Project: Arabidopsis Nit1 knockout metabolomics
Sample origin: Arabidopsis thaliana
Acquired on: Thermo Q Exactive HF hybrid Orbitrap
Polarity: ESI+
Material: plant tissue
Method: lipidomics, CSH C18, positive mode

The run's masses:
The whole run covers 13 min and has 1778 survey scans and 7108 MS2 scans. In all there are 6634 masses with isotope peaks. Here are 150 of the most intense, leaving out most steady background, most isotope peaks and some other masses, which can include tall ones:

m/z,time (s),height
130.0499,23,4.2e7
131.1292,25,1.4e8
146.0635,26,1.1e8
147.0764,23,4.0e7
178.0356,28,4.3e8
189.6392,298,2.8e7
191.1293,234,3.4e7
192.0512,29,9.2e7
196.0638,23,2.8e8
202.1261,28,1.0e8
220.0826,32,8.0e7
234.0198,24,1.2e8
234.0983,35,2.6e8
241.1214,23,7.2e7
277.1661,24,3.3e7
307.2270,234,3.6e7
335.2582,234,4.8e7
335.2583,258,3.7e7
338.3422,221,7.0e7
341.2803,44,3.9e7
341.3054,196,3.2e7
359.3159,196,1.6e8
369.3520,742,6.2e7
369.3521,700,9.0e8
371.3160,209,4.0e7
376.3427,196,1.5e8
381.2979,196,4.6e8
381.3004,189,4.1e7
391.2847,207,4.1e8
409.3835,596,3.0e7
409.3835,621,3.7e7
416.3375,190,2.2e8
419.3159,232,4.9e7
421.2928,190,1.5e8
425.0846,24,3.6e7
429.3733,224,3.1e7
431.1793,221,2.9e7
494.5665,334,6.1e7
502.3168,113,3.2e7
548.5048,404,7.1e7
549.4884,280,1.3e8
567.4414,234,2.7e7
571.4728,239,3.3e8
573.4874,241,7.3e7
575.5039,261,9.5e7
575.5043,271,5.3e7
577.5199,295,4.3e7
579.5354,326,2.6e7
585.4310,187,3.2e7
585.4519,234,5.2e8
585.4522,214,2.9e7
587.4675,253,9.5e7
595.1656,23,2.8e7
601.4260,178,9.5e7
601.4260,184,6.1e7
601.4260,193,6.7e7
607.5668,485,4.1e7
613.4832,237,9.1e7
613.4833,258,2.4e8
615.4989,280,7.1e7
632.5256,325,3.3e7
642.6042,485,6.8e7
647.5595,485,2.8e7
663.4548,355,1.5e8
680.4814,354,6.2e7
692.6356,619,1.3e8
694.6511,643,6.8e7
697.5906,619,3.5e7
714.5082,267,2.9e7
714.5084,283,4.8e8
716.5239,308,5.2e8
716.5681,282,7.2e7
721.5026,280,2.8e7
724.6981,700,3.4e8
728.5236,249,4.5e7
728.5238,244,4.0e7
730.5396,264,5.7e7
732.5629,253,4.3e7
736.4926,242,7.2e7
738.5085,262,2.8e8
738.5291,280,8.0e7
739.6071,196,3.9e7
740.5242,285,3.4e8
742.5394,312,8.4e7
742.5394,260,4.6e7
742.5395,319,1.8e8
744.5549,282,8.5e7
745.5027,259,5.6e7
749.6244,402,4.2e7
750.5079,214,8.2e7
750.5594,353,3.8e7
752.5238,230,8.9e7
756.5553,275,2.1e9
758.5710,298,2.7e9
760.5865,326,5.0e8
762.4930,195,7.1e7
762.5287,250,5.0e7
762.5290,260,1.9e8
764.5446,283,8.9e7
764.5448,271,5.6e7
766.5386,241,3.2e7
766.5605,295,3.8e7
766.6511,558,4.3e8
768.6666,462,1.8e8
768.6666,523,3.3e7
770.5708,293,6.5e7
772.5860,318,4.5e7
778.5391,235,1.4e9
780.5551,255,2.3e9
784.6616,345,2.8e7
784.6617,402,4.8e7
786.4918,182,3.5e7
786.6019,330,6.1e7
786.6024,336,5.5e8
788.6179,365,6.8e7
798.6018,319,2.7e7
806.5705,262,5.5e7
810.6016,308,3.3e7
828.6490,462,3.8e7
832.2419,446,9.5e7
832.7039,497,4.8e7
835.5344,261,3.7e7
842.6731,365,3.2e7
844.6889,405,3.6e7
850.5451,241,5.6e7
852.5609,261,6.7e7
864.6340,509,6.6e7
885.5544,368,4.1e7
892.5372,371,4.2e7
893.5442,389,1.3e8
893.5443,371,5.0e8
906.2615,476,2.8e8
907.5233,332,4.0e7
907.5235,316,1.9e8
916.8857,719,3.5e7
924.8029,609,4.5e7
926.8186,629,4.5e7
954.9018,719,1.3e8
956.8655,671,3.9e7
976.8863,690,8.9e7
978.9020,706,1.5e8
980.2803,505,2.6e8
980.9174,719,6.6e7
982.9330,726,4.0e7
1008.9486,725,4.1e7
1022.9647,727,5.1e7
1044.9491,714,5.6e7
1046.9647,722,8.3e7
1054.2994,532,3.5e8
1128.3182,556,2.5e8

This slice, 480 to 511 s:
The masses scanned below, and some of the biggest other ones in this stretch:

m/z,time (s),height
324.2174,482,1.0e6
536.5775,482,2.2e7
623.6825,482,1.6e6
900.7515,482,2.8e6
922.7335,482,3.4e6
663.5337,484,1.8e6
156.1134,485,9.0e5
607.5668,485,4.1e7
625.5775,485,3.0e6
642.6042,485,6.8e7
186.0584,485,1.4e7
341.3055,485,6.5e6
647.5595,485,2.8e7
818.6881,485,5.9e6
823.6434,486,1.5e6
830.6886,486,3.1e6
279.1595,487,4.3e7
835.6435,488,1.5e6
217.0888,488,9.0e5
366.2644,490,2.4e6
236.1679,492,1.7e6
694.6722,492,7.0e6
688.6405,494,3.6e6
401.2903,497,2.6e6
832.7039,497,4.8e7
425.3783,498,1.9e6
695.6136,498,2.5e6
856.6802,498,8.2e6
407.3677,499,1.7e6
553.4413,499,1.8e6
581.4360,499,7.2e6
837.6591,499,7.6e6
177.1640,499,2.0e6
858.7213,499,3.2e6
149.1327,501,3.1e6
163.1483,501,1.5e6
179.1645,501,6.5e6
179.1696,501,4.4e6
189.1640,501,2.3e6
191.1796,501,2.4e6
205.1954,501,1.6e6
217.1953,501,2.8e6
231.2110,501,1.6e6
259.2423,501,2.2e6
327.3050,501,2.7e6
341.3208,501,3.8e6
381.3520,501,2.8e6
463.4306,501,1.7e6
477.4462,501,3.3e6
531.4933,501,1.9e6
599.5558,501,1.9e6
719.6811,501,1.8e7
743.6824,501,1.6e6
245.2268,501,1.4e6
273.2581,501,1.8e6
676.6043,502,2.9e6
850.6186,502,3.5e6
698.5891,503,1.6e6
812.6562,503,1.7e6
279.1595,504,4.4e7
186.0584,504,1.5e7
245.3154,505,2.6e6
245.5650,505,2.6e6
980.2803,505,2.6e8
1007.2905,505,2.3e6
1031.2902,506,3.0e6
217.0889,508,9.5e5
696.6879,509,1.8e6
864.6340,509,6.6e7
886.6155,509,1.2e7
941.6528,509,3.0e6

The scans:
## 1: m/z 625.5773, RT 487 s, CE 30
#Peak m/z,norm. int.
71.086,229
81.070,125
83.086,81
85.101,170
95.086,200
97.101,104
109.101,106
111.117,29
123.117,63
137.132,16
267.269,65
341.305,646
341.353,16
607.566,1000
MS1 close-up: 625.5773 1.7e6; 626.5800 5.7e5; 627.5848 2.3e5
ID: Tentative: DG 18:0_18:0 (C39H76O5, [M+H]+). Branching and the place of the chain on the backbone are not determined. Compound class: diacylglycerol.
Fragment ions:
607.566 C39H75O4+ loss of H2O
267.269 C18H35O+
137.132 C10H17+
123.117 C9H15+
111.117 C8H15+
109.101 C8H13+
97.101 C7H13+
95.086 C7H11+
85.101 C6H13+
83.086 C6H11+
81.070 C6H9+
71.086 C5H11+

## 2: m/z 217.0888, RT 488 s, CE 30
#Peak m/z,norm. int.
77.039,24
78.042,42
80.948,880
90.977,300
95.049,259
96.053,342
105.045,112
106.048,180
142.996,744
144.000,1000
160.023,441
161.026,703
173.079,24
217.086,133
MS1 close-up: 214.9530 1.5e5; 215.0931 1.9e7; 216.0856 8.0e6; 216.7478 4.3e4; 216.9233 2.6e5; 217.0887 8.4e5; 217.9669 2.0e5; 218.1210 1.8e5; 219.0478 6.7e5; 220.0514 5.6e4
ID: Mass differences fit C4H8 to 161.026. Small ions: 95.049 C6H7O+.

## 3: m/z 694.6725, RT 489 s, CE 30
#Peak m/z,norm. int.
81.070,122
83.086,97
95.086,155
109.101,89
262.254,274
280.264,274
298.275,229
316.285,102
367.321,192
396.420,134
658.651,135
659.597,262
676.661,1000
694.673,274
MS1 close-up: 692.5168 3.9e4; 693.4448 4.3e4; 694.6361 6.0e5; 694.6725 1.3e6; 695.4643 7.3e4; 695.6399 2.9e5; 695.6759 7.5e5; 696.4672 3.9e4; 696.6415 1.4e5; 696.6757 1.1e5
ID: Likely the lipid Cer 44:1;O3 (C44H87NO4, [M+H]+). (p = 0.70).
Fragment ions:
694.673 precursor
676.661 C44H86NO3+ loss of H2O
658.651 C44H84NO2+ loss of 2 H2O
396.420 C26H54NO+
367.321 C23H43O3+
316.285 C18H38NO3+
298.275 C18H36NO2+
280.264 C18H34NO+
262.254 C18H32N+
109.101 C8H13+
95.086 C7H11+
83.086 C6H11+
81.070 C6H9+

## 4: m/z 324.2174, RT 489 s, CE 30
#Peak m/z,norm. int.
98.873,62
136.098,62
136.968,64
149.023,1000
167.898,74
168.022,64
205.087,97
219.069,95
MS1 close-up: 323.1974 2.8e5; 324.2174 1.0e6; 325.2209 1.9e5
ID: Ion formula C18H30NO4+; adduct and structure open. (p = 0.98). Likely class: Benzene and substituted derivatives. A better scan would help confirm this.
Fragment ions:
149.023 C8H5O3+

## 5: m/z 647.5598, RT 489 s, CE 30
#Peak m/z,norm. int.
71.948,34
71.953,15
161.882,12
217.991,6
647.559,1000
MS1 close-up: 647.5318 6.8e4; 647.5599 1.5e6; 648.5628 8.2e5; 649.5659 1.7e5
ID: Comes out with scan 1, and together they fit one molecule, C39H76O5, as [M+H]+ there and [M+Na]+ here. The ion is then C39H76NaO5+.

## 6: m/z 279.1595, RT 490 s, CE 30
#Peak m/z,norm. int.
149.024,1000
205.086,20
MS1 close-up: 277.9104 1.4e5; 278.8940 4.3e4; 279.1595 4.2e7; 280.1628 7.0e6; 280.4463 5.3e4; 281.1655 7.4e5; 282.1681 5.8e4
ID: Tentatively Dibutyl phthalate, CCCCOC(=O)c1ccccc1C(=O)OCCCC or a related isomer (C16H22O4, [M+H]+). (p = 0.62). Likely class: Benzene and substituted derivatives.
Fragment ions:
149.024 C8H5O3+
Ranked candidates for C16H22O4 [M+H]+:
Dibutyl phthalate, CCCCOC(=O)c1ccccc1C(=O)OCCCC (44%)
Diisobutyl phthalate, CC(C)COC(=O)c1ccccc1C(=O)OCC(C)C (6%)
Octyl hydrogen phthalate, CCCCCCCCOC(=O)c1ccccc1C(=O)O (5%)
something else (45%)

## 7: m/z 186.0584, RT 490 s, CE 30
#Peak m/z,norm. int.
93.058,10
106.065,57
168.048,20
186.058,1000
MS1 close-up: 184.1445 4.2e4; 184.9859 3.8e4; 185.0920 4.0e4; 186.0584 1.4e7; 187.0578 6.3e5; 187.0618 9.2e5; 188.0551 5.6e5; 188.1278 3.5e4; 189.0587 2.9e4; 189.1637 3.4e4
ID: Tentative composition C8H12NO2S+. The call may need more than this one scan. (p = 0.81).
Fragment ions:
186.058 precursor
168.048 C8H10NOS+ loss of H2O
106.065 C7H8N+ loss of CH4O2S
93.058 C6H7N+•

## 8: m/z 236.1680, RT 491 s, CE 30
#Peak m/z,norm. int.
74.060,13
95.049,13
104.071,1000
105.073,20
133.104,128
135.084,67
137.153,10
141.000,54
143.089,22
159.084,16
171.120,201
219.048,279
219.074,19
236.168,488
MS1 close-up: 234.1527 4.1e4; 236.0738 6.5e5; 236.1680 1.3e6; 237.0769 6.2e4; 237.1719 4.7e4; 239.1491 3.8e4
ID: Formula candidates: C11H26NO2S+ 0.52. The first would be C11H25NO2S as [M+H]+. Under C11H26NO2S+: fragments: 171.120 C10H19S+, 135.084 C6H15OS+, 133.104 C7H17S+, 104.071 C4H10NO2+.

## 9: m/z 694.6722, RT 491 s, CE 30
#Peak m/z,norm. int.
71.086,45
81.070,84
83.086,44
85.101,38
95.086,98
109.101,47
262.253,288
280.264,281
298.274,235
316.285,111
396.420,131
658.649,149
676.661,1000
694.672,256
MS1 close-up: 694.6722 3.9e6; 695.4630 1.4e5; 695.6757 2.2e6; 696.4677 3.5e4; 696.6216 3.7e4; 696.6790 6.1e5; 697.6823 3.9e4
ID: Likely the lipid Cer 44:1;O3 (C44H87NO4, [M+H]+). (p = 0.71).
Fragment ions:
694.672 precursor
676.661 C44H86NO3+ loss of H2O
658.649 C44H84NO2+ loss of 2 H2O
396.420 C26H54NO+
316.285 C18H38NO3+
298.274 C18H36NO2+
280.264 C18H34NO+
262.253 C18H32N+
109.101 C8H13+
95.086 C7H11+
83.086 C6H11+
81.070 C6H9+
71.086 C5H11+

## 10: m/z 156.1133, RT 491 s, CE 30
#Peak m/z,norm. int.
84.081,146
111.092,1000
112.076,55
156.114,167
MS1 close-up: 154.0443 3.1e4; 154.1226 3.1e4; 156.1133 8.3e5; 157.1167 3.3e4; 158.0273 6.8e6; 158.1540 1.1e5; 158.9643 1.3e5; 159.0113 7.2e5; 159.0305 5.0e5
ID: C7H14N3O+; most likely C7H13N3O as [M+H]+. No structure assigned. (p = 0.71). Likely class: Carboxylic acids and derivatives.
Fragment ions:
156.114 precursor
112.076 C6H10NO+ loss of CH4N2
111.092 C6H11N2+ loss of CH3NO
84.081 C5H10N+ loss of C2H4N2O

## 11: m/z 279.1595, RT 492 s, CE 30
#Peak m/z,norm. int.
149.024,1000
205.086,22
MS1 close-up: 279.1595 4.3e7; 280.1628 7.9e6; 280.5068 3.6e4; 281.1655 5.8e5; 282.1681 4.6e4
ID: Tentatively Dibutyl phthalate, CCCCOC(=O)c1ccccc1C(=O)OCCCC or a related isomer (C16H22O4, [M+H]+). (p = 0.57). Likely class: Benzene and substituted derivatives.
Fragment ions:
149.024 C8H5O3+
Ranked candidates for C16H22O4 [M+H]+:
Dibutyl phthalate, CCCCOC(=O)c1ccccc1C(=O)OCCCC (44%)
Diisobutyl phthalate, CC(C)COC(=O)c1ccccc1C(=O)OCC(C)C (6%)
Octyl hydrogen phthalate, CCCCCCCCOC(=O)c1ccccc1C(=O)O (5%)
something else (45%)

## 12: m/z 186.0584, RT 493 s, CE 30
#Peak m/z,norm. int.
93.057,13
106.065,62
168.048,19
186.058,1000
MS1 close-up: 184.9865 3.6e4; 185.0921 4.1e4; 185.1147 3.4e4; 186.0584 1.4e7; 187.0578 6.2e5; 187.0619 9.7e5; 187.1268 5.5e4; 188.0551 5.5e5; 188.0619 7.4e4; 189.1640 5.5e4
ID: Tentative composition C8H12NO2S+. The call may need more than this one scan. (p = 0.82).
Fragment ions:
186.058 precursor
168.048 C8H10NOS+ loss of H2O
106.065 C7H8N+ loss of CH4O2S
93.057 C6H7N+•

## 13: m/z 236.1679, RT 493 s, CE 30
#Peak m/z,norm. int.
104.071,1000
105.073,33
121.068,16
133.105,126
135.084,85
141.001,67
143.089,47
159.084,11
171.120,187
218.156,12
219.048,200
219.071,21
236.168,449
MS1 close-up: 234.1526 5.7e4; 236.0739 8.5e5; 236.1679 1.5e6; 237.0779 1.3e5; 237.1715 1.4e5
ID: Formula candidates: C11H26NO2S+ 0.83. The first would be C11H25NO2S as [M+H]+. Under C11H26NO2S+: fragments: 171.120 C10H19S+, 143.089 C8H15S+, 135.084 C6H15OS+, 133.105 C7H17S+, 104.071 C4H10NO2+.

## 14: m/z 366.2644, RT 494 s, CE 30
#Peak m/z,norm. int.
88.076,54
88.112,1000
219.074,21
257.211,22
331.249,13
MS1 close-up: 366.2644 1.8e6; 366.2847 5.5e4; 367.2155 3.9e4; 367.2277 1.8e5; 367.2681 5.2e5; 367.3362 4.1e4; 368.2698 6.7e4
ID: Tentative composition C21H36NO4+. (p = 0.74).
Fragment ions:
88.112 C5H14N+
88.076 C4H10NO+

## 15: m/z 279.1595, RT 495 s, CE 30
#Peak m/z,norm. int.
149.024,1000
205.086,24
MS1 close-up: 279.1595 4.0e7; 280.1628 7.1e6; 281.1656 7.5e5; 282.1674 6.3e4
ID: Tentatively Dibutyl phthalate, CCCCOC(=O)c1ccccc1C(=O)OCCCC or a related isomer (C16H22O4, [M+H]+). (p = 0.59). Likely class: Benzene and substituted derivatives.
Fragment ions:
149.024 C8H5O3+
Ranked candidates for C16H22O4 [M+H]+:
Dibutyl phthalate, CCCCOC(=O)c1ccccc1C(=O)OCCCC (44%)
Diisobutyl phthalate, CC(C)COC(=O)c1ccccc1C(=O)OCC(C)C (7%)
Octyl hydrogen phthalate, CCCCCCCCOC(=O)c1ccccc1C(=O)O (5%)
something else (44%)

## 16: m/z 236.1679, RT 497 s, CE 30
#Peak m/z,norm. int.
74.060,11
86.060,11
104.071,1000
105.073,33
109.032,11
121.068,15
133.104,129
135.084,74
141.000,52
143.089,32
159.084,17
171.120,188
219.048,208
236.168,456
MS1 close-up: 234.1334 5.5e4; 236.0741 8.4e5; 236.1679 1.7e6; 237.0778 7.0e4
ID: Formula candidates: C11H26NO2S+ 0.68. Under C11H26NO2S+: peaks explained: 171.120 C10H19S+, 135.084 C6H15OS+, 133.104 C7H17S+, 104.071 C4H10NO2+.

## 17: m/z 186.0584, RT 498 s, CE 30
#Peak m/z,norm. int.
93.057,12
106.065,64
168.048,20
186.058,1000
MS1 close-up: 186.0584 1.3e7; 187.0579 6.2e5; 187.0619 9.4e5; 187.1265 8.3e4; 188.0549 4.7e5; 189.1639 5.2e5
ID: Tentative composition C8H12NO2S+. The call may need more than this one scan. (p = 0.74).
Fragment ions:
186.058 precursor
168.048 C8H10NOS+ loss of H2O
106.065 C7H8N+ loss of CH4O2S
93.057 C6H7N+•

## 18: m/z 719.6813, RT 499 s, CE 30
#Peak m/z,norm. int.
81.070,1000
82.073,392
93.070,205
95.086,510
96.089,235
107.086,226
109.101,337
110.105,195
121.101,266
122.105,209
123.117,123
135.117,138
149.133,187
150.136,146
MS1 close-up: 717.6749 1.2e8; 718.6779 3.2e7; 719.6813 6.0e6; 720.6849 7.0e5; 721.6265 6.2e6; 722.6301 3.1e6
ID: Small ions: 149.133 C11H17+, 135.117 C10H15+, 123.117 C9H15+, 109.101 C8H13+, 107.086 C8H11+, 95.086 C7H11+, 93.070 C7H9+, 81.070 C6H9+.

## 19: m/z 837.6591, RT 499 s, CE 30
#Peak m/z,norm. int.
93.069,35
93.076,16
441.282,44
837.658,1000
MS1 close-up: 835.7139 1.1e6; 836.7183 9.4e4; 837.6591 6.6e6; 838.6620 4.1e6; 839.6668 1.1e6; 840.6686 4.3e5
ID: Likely Sitoindoside I, CCCCCCCCCCCCCCCC(=O)OCC1OC(OC2CCC3(C)C(=CCC4C3CCC3(C)C(C(C)CCC(CC)C(C)C)CCC43)C2)C(O)C(O)C1O or a close isomer (C51H90O7, [M+Na]+).

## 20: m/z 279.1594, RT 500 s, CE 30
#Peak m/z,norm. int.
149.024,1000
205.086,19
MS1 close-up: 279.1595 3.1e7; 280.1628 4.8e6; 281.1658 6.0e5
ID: Tentatively Dibutyl phthalate, CCCCOC(=O)c1ccccc1C(=O)OCCCC or a related isomer (C16H22O4, [M+H]+). (p = 0.57). Likely class: Benzene and substituted derivatives.
Fragment ions:
149.024 C8H5O3+
Ranked candidates for C16H22O4 [M+H]+:
Dibutyl phthalate, CCCCOC(=O)c1ccccc1C(=O)OCCCC (44%)
Octyl hydrogen phthalate, CCCCCCCCOC(=O)c1ccccc1C(=O)O (6%)
Diisobutyl phthalate, CC(C)COC(=O)c1ccccc1C(=O)OCC(C)C (5%)
something else (45%)

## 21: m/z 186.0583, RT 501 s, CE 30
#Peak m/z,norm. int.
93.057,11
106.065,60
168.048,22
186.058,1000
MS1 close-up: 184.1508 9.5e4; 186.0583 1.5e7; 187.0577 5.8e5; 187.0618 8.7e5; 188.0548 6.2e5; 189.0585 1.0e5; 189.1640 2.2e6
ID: Tentative composition C8H12NO2S+. The call may need more than this one scan. (p = 0.58).
Fragment ions:
186.058 precursor
168.048 C8H10NOS+ loss of H2O
106.065 C7H8N+ loss of CH4O2S
93.057 C6H7N+•

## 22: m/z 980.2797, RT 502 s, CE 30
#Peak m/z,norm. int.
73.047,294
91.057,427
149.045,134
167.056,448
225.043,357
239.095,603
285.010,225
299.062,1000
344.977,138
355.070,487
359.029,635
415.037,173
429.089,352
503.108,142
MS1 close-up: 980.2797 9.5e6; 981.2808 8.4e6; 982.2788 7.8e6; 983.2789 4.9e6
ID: Reads as siloxane background ion. (p = 0.95)

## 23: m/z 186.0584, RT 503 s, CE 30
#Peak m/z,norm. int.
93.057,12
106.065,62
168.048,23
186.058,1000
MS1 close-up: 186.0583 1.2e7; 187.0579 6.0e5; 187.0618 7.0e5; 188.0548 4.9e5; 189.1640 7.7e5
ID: Tentative composition C8H12NO2S+. The call may need more than this one scan. (p = 0.77).
Fragment ions:
186.058 precursor
168.048 C8H10NOS+ loss of H2O
106.065 C7H8N+ loss of CH4O2S
93.057 C6H7N+•

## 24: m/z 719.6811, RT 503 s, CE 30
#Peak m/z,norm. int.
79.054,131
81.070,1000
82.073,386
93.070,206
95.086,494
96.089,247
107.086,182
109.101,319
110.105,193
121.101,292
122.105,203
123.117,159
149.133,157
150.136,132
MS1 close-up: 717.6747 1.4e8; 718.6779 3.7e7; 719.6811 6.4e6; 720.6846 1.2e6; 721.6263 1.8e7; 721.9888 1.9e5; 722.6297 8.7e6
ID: Small ions: 123.117 C9H15+, 109.101 C8H13+, 107.086 C8H11+, 95.086 C7H11+, 93.070 C7H9+, 81.070 C6H9+, 79.054 C6H7+.

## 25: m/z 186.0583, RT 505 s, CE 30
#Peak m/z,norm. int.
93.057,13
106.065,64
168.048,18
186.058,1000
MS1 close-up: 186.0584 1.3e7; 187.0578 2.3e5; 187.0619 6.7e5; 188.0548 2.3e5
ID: Tentative composition C8H12NO2S+. The call may need more than this one scan. (p = 0.71).
Fragment ions:
186.058 precursor
168.048 C8H10NOS+ loss of H2O
106.065 C7H8N+ loss of CH4O2S
93.057 C6H7N+•

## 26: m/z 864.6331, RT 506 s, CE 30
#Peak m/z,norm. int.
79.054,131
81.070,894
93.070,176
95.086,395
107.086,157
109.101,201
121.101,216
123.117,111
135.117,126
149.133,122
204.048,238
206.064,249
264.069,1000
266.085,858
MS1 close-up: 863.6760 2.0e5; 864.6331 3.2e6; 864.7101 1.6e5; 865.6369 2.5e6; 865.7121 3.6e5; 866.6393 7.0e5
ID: Small ions: 149.133 C11H17+, 135.117 C10H15+, 123.117 C9H15+, 109.101 C8H13+, 107.086 C8H11+, 95.086 C7H11+, 93.070 C7H9+, 81.070 C6H9+, 79.054 C6H7+.

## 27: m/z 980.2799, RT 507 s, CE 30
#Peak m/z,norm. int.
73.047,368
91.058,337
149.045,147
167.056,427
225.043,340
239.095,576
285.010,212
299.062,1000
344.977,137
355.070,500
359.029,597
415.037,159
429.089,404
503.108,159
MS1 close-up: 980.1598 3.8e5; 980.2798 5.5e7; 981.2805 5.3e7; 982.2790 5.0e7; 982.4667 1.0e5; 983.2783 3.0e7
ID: Reads as siloxane background ion. (p = 0.95)

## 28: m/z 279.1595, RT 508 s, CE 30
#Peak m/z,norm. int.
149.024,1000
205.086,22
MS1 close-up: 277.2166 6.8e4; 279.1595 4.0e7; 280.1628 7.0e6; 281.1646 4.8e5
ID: Tentatively Dibutyl phthalate, CCCCOC(=O)c1ccccc1C(=O)OCCCC or a related isomer (C16H22O4, [M+H]+). (p = 0.62). Likely class: Benzene and substituted derivatives.
Fragment ions:
149.024 C8H5O3+
Ranked candidates for C16H22O4 [M+H]+:
Dibutyl phthalate, CCCCOC(=O)c1ccccc1C(=O)OCCCC (44%)
Diisobutyl phthalate, CC(C)COC(=O)c1ccccc1C(=O)OCC(C)C (6%)
Octyl hydrogen phthalate, CCCCCCCCOC(=O)c1ccccc1C(=O)O (5%)
something else (45%)

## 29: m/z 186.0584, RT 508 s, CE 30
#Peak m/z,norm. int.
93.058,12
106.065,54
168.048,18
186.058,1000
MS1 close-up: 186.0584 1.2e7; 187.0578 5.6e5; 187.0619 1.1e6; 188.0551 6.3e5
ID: Tentative composition C8H12NO2S+. The call may need more than this one scan. (p = 0.73).
Fragment ions:
186.058 precursor
168.048 C8H10NOS+ loss of H2O
106.065 C7H8N+ loss of CH4O2S
93.058 C6H7N+•

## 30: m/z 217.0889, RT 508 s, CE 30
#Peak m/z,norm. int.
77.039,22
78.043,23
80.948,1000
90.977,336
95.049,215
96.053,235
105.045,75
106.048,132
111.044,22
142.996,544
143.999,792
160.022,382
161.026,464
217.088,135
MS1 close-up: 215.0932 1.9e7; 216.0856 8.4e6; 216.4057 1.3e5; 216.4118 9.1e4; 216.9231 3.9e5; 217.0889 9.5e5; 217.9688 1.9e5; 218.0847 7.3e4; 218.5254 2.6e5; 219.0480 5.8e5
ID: Mass differences fit C4H8 to 161.026. Small ions: 95.049 C6H7O+.

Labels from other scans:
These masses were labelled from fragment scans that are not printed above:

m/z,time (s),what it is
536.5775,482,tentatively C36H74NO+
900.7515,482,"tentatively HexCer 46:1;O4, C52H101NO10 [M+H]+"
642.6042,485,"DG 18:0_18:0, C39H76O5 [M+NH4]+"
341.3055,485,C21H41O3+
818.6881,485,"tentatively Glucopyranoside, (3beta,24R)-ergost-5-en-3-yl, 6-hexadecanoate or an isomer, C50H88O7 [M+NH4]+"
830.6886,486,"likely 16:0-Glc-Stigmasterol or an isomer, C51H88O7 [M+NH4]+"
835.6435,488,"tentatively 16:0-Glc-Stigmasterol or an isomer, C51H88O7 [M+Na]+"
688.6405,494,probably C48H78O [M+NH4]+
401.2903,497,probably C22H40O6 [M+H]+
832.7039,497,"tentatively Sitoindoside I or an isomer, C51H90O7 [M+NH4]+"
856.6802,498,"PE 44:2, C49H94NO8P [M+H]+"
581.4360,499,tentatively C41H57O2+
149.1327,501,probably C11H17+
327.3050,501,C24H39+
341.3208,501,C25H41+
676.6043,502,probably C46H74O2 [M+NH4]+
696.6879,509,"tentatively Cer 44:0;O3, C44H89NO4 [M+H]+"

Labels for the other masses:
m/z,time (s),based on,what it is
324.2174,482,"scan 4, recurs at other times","probably C18H30NO4+ (perhaps background, or a peak's tail)"
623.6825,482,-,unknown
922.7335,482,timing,probably [M+Na]+ of the molecule that gives 900.7515 (tentatively HexCer 46:1;O4)
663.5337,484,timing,probably [M+K]+ of the molecule that gives 642.6042 (DG 18:0_18:0)
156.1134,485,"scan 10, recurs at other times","probably C7H13N3O [M+H]+ (perhaps background, or a peak's tail)"
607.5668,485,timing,probably [M+H-H2O]+ of the molecule that gives 642.6042 (DG 18:0_18:0)
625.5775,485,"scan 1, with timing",probably [M+H]+ of the molecule that gives 642.6042 (DG 18:0_18:0)
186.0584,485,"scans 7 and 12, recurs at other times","tentatively C8H12NO2S+ (perhaps background, or a peak's tail)"
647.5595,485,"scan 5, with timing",probably [M+Na]+ of the molecule that gives 642.6042 (DG 18:0_18:0)
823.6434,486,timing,probably [M+Na]+ of the molecule that gives 818.6881 (C50H88O7)
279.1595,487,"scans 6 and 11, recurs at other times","tentatively Dibutyl phthalate or an isomer, C16H22O4 [M+H]+, usually a lab contaminant (perhaps background, or a peak's tail)"
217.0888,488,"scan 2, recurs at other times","unknown (perhaps background, or a peak's tail)"
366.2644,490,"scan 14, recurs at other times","tentatively C21H36NO4+ (perhaps background, or a peak's tail)"
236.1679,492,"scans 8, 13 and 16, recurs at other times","unknown (perhaps background, or a peak's tail)"
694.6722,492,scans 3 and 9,"likely Cer 44:1;O3, C44H87NO4 [M+H]+"
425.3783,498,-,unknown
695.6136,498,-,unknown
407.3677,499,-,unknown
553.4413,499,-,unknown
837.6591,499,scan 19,"likely Sitoindoside I or an isomer, C51H90O7 [M+Na]+"
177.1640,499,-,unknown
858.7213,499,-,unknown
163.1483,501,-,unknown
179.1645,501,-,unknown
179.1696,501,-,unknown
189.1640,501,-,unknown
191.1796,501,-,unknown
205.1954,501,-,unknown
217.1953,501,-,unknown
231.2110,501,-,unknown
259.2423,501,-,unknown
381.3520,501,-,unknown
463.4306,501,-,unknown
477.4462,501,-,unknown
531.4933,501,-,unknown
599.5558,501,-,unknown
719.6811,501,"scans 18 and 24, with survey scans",probably an isotope peak of 716.6720
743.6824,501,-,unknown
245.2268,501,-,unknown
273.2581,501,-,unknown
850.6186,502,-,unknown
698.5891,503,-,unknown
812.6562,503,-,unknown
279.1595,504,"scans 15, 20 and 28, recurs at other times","tentatively Dibutyl phthalate or an isomer, C16H22O4 [M+H]+, usually a lab contaminant (perhaps background, or a peak's tail)"
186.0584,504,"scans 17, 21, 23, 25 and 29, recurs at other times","tentatively C8H12NO2S+ (perhaps background, or a peak's tail)"
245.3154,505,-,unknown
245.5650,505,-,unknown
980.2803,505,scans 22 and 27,probably a siloxane background ion
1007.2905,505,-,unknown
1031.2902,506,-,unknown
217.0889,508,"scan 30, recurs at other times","unknown (perhaps background, or a peak's tail)"
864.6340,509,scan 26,unknown
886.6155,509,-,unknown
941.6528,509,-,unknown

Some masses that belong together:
- At 482 s, 2 masses probably come from one molecule, tentatively HexCer 46:1;O4 (C52H101NO10): 900.7515 [M+H]+ and 922.7335 [M+Na]+.
- At 485 s, 5 masses probably come from one molecule, DG 18:0_18:0 (C39H76O5): 642.6042 [M+NH4]+, 625.5775 [M+H]+, 647.5595 [M+Na]+, 663.5337 [M+K]+ and 607.5668 [M+H-H2O]+.
- At 485 s, 2 masses probably come from one molecule, tentatively Glucopyranoside, (3beta,24R)-ergost-5-en-3-yl, 6-hexadecanoate or an isomer (C50H88O7): 818.6881 [M+NH4]+ and 823.6434 [M+Na]+.